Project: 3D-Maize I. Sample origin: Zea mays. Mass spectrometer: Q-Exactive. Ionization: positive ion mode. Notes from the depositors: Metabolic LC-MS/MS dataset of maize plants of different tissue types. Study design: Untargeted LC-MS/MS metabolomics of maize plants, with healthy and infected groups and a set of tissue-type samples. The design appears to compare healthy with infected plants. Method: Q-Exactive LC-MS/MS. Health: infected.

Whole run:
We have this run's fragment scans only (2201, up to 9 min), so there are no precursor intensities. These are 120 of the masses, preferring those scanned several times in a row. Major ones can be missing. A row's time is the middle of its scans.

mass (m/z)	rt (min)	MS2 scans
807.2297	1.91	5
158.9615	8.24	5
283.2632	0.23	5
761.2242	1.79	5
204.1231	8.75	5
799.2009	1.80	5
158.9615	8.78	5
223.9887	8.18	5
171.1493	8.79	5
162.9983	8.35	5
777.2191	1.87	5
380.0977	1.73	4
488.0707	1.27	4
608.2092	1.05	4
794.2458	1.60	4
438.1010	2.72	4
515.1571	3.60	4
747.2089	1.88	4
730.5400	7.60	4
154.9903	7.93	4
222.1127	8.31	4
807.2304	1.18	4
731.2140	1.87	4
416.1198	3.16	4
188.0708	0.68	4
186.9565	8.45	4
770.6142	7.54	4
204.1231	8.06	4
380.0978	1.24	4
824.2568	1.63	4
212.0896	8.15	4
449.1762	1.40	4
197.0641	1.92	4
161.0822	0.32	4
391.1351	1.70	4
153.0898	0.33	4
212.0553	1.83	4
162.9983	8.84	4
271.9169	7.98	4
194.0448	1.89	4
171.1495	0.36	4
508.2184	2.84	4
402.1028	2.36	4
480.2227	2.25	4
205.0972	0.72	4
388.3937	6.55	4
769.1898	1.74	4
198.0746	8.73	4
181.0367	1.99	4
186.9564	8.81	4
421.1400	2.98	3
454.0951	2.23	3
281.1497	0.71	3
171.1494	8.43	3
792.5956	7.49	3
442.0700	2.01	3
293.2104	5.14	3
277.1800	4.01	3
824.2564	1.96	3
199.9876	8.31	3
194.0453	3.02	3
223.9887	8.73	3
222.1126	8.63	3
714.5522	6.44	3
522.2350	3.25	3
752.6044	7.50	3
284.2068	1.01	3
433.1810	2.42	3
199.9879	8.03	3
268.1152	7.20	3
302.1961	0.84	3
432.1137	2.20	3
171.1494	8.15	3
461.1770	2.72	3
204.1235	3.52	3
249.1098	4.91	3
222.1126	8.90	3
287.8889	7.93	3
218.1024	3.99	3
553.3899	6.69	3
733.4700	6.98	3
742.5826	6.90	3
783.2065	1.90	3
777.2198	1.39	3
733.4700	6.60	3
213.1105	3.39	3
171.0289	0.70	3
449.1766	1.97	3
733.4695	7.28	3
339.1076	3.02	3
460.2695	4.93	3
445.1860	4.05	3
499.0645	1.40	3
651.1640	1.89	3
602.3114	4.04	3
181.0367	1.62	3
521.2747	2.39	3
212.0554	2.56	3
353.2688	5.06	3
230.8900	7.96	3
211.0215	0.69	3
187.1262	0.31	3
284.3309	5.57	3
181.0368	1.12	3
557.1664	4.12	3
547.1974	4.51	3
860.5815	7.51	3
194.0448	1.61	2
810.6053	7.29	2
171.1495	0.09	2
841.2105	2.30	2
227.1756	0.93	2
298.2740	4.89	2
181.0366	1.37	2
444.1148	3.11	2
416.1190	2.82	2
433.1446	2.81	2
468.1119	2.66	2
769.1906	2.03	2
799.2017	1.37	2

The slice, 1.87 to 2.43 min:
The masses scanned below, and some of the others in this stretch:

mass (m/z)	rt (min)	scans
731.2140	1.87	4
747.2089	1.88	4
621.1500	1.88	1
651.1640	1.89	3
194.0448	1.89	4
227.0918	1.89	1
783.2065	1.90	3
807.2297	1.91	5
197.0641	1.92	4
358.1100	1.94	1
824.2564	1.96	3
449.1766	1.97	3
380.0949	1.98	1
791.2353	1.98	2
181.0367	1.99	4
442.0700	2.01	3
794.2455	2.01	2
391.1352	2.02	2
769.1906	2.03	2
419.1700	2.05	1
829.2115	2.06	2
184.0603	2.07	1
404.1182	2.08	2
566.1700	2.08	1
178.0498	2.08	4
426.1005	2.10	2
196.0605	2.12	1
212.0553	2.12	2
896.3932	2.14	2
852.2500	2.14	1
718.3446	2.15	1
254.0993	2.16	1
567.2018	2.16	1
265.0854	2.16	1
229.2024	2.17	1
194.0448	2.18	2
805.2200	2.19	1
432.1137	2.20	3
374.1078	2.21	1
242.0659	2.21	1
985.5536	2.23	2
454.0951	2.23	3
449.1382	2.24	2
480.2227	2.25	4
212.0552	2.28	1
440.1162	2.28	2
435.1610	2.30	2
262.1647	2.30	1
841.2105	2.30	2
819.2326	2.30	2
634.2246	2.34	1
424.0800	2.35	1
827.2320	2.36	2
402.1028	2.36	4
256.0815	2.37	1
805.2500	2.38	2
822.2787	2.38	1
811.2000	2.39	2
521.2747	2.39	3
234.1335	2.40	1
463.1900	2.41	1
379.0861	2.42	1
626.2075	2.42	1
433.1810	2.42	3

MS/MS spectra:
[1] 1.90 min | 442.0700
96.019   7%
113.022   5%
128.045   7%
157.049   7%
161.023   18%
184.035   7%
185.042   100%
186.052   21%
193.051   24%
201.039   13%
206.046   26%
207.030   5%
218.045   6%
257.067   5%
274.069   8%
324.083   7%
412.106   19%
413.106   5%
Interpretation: Fragments with one fitting formula: 96.019 C3H2N3O+. Tentative formulas, best first: C20H16N3O7S+, score 0.23. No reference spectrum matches.

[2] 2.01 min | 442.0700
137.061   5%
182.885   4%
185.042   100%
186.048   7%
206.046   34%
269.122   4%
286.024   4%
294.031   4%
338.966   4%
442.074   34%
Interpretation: Tentative formulas, best first: C20H16N3O7S+, score 0.39. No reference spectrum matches.

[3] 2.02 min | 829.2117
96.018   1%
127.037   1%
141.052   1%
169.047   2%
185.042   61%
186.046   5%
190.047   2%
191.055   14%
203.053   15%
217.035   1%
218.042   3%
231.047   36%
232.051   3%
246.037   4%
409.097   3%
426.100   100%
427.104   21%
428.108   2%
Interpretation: Best ion formula, uncertain: C32H42N2NaO22+. Confidence 0.54.
Fragment ions:
- m/z 246.037 C10H9NNaO5+
- m/z 191.055 C7H11O6+
- m/z 185.042 C6H10NaO5+

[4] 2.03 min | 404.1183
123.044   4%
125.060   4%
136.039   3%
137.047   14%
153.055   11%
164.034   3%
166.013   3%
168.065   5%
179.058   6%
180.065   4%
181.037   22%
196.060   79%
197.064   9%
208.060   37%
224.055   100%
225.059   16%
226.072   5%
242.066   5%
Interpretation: [M+H]+ of C16H21NO11; a weak lead is COc1ccc2c(c1OC)OC(OC1OC(CO)C(O)C(O)C1O)C(=O)N2O or something close to it. Confidence 0.58.
Fragment ions:
- m/z 242.066 C10H12NO6+
- m/z 226.072 C10H12NO5+
- m/z 224.055 C10H10NO5+
- m/z 208.060 C10H10NO4+
- m/z 196.060 C9H10NO4+
- m/z 181.037 C8H7NO4+•
- m/z 168.065 C8H10NO3+
- m/z 153.055 C8H9O3+
- m/z 137.047 C7H7NO2+•

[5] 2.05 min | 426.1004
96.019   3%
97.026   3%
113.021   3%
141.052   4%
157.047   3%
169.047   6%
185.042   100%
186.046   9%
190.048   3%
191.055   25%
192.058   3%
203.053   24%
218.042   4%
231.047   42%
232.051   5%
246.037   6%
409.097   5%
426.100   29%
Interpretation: Likely formula C16H21NO11 ([M+Na]+, ion C16H21NNaO11+). Confidence 0.96. Class: Organooxygen compounds.
Fragment ions:
- m/z 426.100 C16H21NNaO11+ precursor
- m/z 246.037 C10H9NNaO5+
- m/z 231.047 C7H12NaO7+
- m/z 218.042 C9H9NNaO4+
- m/z 203.053 C6H12NaO6+
- m/z 191.055 C7H11O6+
- m/z 185.042 C6H10NaO5+
- m/z 169.047 C6H10NaO4+
- m/z 141.052 C5H10NaO3+
Candidates for C16H21NO11 [M+Na]+, with the chance of each:
- COc1ccc2c(c1OC)OC(OC1OC(CO)C(O)C(O)C1O)C(=O)N2O, p=0.46
- COc1ccc2c(c1)OC(O)(C1(O)C(O)OC(CO)C(O)C1O)C(=O)N2OC, p=0.05
- COc1cc2c(cc1OC)N(O)C(=O)C(OC1OC(CO)C(O)C(O)C1O)O2 (in silico), p=0.04
- COc1c(CO)ccc2c1OC(OC1OC(CO)C(O)C(O)C1O)C(=O)N2O, p=0.04
- other, p=0.41

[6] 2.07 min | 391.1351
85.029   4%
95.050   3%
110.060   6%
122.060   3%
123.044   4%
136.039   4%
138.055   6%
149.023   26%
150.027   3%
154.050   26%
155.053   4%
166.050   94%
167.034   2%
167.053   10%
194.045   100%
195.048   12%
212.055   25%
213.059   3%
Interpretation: DIMBOA + O-Hex, COc1ccc2c(c1)OC(OC1OC(CO)C(O)C(O)C1O)C(=O)N2O or a close isomer (C15H19NO10, [M+NH4]+). Confidence 0.90. Class: Organooxygen compounds.
Fragment ions:
- m/z 212.055 C9H10NO5+
- m/z 194.045 C9H8NO4+
- m/z 166.050 C8H8NO3+
- m/z 154.050 C7H8NO3+
- m/z 149.023 C8H5O3+
- m/z 138.055 C7H8NO2+
- m/z 110.060 C6H8NO+
- m/z 85.029 C4H5O2+

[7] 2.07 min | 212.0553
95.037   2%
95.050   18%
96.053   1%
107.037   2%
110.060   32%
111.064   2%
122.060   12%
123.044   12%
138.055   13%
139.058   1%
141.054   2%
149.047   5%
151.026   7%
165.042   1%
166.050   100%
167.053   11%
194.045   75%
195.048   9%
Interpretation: Ion formula C9H10NO5+; adduct and structure open. Confidence 1.00.
Fragment ions:
- m/z 194.045 C9H8NO4+
- m/z 166.050 C8H8NO3+
- m/z 138.055 C7H8NO2+
- m/z 123.044 C7H7O2+
- m/z 122.060 C7H8NO+
- m/z 110.060 C6H8NO+
- m/z 95.050 C6H7O+

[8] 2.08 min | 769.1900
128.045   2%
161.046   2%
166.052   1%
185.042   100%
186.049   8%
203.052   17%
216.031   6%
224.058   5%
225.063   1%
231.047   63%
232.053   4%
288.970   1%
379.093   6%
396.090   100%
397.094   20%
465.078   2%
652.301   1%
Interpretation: Appears at about the same time as scan 6, and the two masses fit one molecule, C15H19NO10, as [M+NH4]+ there and [2M+Na]+ here. That would make the ion C30H38N2NaO20+.
Fragment ions:
- m/z 216.031 C11H6NO4+
- m/z 185.042 C6H10NaO5+

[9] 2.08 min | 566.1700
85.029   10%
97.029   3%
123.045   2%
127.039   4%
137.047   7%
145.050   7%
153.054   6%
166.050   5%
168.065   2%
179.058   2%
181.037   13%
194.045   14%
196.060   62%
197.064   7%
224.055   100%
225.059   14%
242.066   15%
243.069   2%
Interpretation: Best ion formula, uncertain: C22H32NO16+. Confidence 0.82.
Fragment ions:
- m/z 242.066 C10H12NO6+
- m/z 224.055 C10H10NO5+
- m/z 196.060 C9H10NO4+
- m/z 194.045 C9H8NO4+
- m/z 181.037 C8H7NO4+•
- m/z 166.050 C8H8NO3+
- m/z 153.054 C8H9O3+
- m/z 145.050 C6H9O4+
- m/z 85.029 C4H5O2+

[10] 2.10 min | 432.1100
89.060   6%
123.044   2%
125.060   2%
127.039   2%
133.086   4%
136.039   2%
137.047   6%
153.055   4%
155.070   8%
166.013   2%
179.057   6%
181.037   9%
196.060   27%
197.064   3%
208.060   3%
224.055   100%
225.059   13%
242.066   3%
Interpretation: Fragments with one fitting formula: 89.060 C4H9O2+. Tentative formulas, best first: C21H22NO7S+, score 0.26. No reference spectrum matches.

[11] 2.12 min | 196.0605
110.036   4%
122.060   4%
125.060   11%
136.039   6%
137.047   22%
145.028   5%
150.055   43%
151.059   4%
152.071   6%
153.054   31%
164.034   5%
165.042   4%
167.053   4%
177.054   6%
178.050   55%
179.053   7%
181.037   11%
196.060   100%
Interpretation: Ion formula C9H10NO4+; adduct and structure open. Confidence 1.00.
Fragment ions:
- m/z 196.060 C9H10NO4+ precursor
- m/z 181.037 C8H7NO4+•
- m/z 178.050 C9H8NO3+
- m/z 164.034 C8H6NO3+
- m/z 153.054 C8H9O3+
- m/z 152.071 C8H10NO2+
- m/z 150.055 C8H8NO2+
- m/z 137.047 C7H7NO2+•
- m/z 136.039 C7H6NO2+
- m/z 125.060 C7H9O2+
- m/z 122.060 C7H8NO+

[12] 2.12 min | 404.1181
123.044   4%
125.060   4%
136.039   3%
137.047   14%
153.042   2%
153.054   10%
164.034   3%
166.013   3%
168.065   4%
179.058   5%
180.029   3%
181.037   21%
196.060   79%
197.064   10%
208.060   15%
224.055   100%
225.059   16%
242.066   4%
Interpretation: [M+H]+ of C16H21NO11; a weak lead is COc1ccc2c(c1OC)OC(OC1OC(CO)C(O)C(O)C1O)C(=O)N2O or something close to it. Confidence 0.58.
Fragment ions:
- m/z 242.066 C10H12NO6+
- m/z 224.055 C10H10NO5+
- m/z 208.060 C10H10NO4+
- m/z 196.060 C9H10NO4+
- m/z 181.037 C8H7NO4+•
- m/z 153.054 C8H9O3+
- m/z 137.047 C7H7NO2+•

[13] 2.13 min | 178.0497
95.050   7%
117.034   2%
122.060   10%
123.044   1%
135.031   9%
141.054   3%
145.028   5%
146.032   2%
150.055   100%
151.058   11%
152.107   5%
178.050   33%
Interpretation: Ion formula C9H8NO3+; adduct and structure open. Confidence 1.00.
Fragment ions:
- m/z 178.050 C9H8NO3+ precursor
- m/z 150.055 C8H8NO2+
- m/z 122.060 C7H8NO+
- m/z 95.050 C6H7O+

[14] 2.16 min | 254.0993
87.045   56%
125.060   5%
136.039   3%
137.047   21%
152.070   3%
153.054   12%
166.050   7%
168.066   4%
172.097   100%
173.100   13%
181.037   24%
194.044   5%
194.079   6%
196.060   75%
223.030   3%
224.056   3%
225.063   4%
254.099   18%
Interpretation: Best ion formula, uncertain: C10H17NNaO5+. Confidence 0.63.
Fragment ions:
- m/z 254.099 C10H17NNaO5+ precursor
- m/z 194.079 C8H13NNaO3+
- m/z 172.097 C8H14NO3+
- m/z 168.066 C8H10NO3+
- m/z 166.050 C8H8NO3+
- m/z 153.054 C8H9O3+
- m/z 137.047 C7H7NO2+•
- m/z 125.060 C7H9O2+
- m/z 87.045 C4H7O2+
Candidates for C10H17NO5 [M+Na]+, with the chance of each:
- 2-[acetyl(2-acetyloxyethyl)amino]ethyl acetate, CC(=O)OCCN(CCOC(C)=O)C(C)=O, p=0.34
- other, p=0.66

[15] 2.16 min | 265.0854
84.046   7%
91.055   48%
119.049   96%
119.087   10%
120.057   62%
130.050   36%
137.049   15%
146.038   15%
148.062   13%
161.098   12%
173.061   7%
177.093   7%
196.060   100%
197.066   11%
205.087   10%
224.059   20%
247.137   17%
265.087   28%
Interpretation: Ion formula C17H13O3+; adduct and structure open. This scan alone may not settle the call.

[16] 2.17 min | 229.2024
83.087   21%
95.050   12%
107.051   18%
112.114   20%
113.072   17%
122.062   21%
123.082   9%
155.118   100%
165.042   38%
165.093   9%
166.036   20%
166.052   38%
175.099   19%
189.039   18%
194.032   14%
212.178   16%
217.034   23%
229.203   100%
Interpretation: Ion formula C11H25N4O+; adduct and structure open. This scan alone may not settle the call.

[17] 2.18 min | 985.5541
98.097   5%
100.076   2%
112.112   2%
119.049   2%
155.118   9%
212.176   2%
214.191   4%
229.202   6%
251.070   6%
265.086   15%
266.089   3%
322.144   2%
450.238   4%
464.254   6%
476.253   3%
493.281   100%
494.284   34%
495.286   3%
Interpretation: Best ion formula, uncertain: C56H73N8O8+. Confidence 0.62.
Fragment ions:
- m/z 229.202 C11H25N4O+
- m/z 155.118 C8H15N2O+
- m/z 98.097 C6H12N+

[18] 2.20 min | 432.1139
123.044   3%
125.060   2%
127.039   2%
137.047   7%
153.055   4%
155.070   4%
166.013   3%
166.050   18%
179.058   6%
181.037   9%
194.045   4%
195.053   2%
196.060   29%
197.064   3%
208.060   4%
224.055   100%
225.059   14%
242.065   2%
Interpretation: Ion formula C17H22NO12+; adduct and structure open. Confidence 0.98. Class: Organooxygen compounds.
Fragment ions:
- m/z 224.055 C10H10NO5+
- m/z 196.060 C9H10NO4+
- m/z 166.050 C8H8NO3+

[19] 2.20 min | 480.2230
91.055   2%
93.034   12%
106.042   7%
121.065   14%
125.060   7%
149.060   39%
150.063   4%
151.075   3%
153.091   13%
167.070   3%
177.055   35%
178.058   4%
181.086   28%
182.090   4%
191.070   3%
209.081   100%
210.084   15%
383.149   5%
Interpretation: Likely formula C24H30O9 ([M+NH4]+, ion C24H34NO9+). Confidence 0.96.
Fragment ions:
- m/z 383.149 C22H23O6+
- m/z 209.081 C11H13O4+
- m/z 181.086 C10H13O3+
- m/z 177.055 C10H9O3+
- m/z 153.091 C9H13O2+
- m/z 149.060 C9H9O2+
- m/z 125.060 C7H9O2+
- m/z 121.065 C8H9O+
- m/z 93.034 C6H5O+

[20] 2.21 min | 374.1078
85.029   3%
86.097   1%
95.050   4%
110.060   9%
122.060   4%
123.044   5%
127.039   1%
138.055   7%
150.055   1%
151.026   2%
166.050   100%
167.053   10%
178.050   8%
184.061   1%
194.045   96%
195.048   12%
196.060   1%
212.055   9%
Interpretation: Tentative: DIMBOA + O-Hex (C15H19NO10, [M+H]+), COc1ccc2c(c1)OC(OC1OC(CO)C(O)C(O)C1O)C(=O)N2O, or a close isomer.
Fragment ions:
- m/z 212.055 C9H10NO5+
- m/z 194.045 C9H8NO4+
- m/z 178.050 C9H8NO3+
- m/z 166.050 C8H8NO3+
- m/z 138.055 C7H8NO2+
- m/z 122.060 C7H8NO+
- m/z 110.060 C6H8NO+
- m/z 95.050 C6H7O+
- m/z 85.029 C4H5O2+

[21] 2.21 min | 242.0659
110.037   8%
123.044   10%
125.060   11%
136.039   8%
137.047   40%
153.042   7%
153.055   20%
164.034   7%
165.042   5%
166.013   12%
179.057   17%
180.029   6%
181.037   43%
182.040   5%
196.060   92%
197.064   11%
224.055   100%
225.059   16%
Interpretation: Ion formula C10H12NO6+; adduct and structure open. Confidence 1.00.
Fragment ions:
- m/z 224.055 C10H10NO5+
- m/z 196.060 C9H10NO4+
- m/z 181.037 C8H7NO4+•
- m/z 180.029 C8H6NO4+
- m/z 179.057 C9H9NO3+•
- m/z 166.013 C7H4NO4+
- m/z 164.034 C8H6NO3+
- m/z 153.055 C8H9O3+
- m/z 137.047 C7H7NO2+•
- m/z 136.039 C7H6NO2+
- m/z 125.060 C7H9O2+
- m/z 123.044 C7H7O2+

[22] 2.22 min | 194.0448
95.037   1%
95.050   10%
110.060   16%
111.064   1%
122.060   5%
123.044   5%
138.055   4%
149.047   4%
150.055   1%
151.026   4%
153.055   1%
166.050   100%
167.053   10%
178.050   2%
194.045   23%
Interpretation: Ion formula C9H8NO4+; adduct and structure open. Confidence 1.00.
Fragment ions:
- m/z 194.045 C9H8NO4+ precursor
- m/z 166.050 C8H8NO3+
- m/z 138.055 C7H8NO2+
- m/z 123.044 C7H7O2+
- m/z 122.060 C7H8NO+
- m/z 110.060 C6H8NO+
- m/z 95.050 C6H7O+

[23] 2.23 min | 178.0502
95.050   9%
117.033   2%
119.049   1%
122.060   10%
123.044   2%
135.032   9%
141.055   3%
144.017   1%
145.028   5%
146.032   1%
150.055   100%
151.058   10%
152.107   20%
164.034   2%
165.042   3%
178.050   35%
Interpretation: Ion formula C9H8NO3+; adduct and structure open. Confidence 1.00.
Fragment ions:
- m/z 178.050 C9H8NO3+ precursor
- m/z 150.055 C8H8NO2+
- m/z 122.060 C7H8NO+
- m/z 95.050 C6H7O+

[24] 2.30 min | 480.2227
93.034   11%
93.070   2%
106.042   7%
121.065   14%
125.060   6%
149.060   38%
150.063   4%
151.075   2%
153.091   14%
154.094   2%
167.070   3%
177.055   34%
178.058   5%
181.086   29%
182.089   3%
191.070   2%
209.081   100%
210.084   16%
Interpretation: Likely formula C24H30O9 ([M+NH4]+, ion C24H34NO9+). Confidence 0.96.
Fragment ions:
- m/z 209.081 C11H13O4+
- m/z 181.086 C10H13O3+
- m/z 177.055 C10H9O3+
- m/z 153.091 C9H13O2+
- m/z 149.060 C9H9O2+
- m/z 125.060 C7H9O2+
- m/z 121.065 C8H9O+
- m/z 93.034 C6H5O+

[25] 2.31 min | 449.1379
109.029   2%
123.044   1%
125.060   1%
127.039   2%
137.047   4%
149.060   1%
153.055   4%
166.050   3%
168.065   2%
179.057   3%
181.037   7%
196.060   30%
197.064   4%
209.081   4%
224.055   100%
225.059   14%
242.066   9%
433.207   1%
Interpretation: Likely formula C17H21NO12 ([M+NH4]+, ion C17H25N2O12+). Confidence 0.86.
Fragment ions:
- m/z 242.066 C10H12NO6+
- m/z 224.055 C10H10NO5+
- m/z 196.060 C9H10NO4+

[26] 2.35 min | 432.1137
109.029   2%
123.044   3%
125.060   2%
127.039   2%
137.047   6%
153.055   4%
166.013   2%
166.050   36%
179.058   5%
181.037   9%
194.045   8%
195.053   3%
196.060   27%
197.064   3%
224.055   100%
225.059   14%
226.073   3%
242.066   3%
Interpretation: Ion formula C17H22NO12+; adduct and structure open. Confidence 0.98. Class: Organooxygen compounds.
Fragment ions:
- m/z 224.055 C10H10NO5+
- m/z 196.060 C9H10NO4+
- m/z 194.045 C9H8NO4+
- m/z 166.050 C8H8NO3+

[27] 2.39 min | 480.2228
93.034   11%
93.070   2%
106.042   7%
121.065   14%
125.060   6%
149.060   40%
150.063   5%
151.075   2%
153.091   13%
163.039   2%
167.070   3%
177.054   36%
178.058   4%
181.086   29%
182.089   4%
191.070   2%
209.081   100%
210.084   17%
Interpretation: Likely formula C24H30O9 ([M+NH4]+, ion C24H34NO9+). Confidence 0.96.
Fragment ions:
- m/z 209.081 C11H13O4+
- m/z 181.086 C10H13O3+
- m/z 177.054 C10H9O3+
- m/z 153.091 C9H13O2+
- m/z 149.060 C9H9O2+
- m/z 125.060 C7H9O2+
- m/z 121.065 C8H9O+
- m/z 93.034 C6H5O+

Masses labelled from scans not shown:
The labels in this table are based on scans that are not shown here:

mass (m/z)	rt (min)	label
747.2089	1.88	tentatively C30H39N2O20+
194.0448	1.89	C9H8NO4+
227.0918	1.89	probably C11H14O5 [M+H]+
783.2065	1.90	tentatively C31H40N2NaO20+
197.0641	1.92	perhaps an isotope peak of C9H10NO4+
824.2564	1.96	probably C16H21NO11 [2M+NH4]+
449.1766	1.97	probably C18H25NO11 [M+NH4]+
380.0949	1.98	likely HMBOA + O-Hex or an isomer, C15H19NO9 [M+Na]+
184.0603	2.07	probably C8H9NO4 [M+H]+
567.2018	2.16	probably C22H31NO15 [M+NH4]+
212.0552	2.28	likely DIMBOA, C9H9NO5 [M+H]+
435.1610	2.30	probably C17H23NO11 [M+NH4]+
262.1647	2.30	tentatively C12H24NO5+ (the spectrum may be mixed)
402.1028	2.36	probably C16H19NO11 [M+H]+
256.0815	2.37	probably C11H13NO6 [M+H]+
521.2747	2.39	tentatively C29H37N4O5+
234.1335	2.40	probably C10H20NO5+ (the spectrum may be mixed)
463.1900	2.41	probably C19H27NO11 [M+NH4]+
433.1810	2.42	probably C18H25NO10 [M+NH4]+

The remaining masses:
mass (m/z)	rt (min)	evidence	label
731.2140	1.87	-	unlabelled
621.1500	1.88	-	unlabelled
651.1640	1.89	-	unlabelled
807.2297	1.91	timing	probably [2M+H]+ of the molecule that gives 824.2564 (C16H21NO11)
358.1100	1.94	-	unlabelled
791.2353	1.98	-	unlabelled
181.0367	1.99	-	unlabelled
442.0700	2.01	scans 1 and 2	unlabelled
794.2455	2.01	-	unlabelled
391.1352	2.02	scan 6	DIMBOA + O-Hex or an isomer, C15H19NO10 [M+NH4]+
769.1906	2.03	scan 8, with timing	probably [2M+Na]+ of the molecule that gives 391.1352 (DIMBOA + O-Hex or an isomer)
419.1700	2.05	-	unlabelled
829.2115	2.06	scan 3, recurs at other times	tentatively C32H42N2NaO22+ (perhaps background, or a peak's tail)
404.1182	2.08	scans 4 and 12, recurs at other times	tentatively COc1ccc2c(c1OC)OC(OC1OC(CO)C(O)C(O)C1O)C(=O)N2O or an isomer, C16H21NO11 [M+H]+ (perhaps background, or a peak's tail)
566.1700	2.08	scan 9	tentatively C22H32NO16+
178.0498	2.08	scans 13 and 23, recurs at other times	C9H8NO3+ (perhaps background, or a peak's tail)
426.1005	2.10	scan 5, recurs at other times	probably C16H21NO11 [M+Na]+ (perhaps background, or a peak's tail)
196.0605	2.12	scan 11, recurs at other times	C9H10NO4+ (perhaps background, or a peak's tail)
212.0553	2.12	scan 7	C9H10NO5+
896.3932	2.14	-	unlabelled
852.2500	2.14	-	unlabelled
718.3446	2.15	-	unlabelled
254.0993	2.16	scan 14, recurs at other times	tentatively C10H17NNaO5+ (perhaps background, or a peak's tail)
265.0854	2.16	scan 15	probably C17H13O3+
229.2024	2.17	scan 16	probably C11H25N4O+
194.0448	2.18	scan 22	C9H8NO4+
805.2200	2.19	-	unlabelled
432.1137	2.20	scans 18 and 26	C17H22NO12+
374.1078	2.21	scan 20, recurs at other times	tentatively DIMBOA + O-Hex or an isomer, C15H19NO10 [M+H]+ (perhaps background, or a peak's tail)
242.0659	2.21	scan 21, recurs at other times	C10H12NO6+ (perhaps background, or a peak's tail)
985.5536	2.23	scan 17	tentatively C56H73N8O8+
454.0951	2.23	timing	probably [M+Na]+ of the molecule that gives 449.1382 (C17H21NO12)
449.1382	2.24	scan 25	probably C17H21NO12 [M+NH4]+
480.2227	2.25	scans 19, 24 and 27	probably C24H30O9 [M+NH4]+
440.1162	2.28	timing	probably [M+Na]+ of the molecule that gives 435.1610 (C17H23NO11)
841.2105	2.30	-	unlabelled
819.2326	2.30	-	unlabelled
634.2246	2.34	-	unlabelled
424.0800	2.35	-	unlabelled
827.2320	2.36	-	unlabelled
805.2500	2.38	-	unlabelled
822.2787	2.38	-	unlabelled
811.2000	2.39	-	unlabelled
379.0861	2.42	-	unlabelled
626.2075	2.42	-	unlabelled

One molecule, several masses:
- At 1.96 min, 2 masses probably come from one molecule, C16H21NO11: 824.2564 [2M+NH4]+ and 807.2297 [2M+H]+.
- At 2.02 min, 2 masses probably come from one molecule, DIMBOA + O-Hex or an isomer (C15H19NO10): 391.1352 [M+NH4]+ and 769.1906 [2M+Na]+.
- At 2.24 min, 2 masses probably come from one molecule, C17H21NO12: 449.1382 [M+NH4]+ and 454.0951 [M+Na]+.
- At 2.30 min, 2 masses probably come from one molecule, C17H23NO11: 435.1610 [M+NH4]+ and 440.1162 [M+Na]+.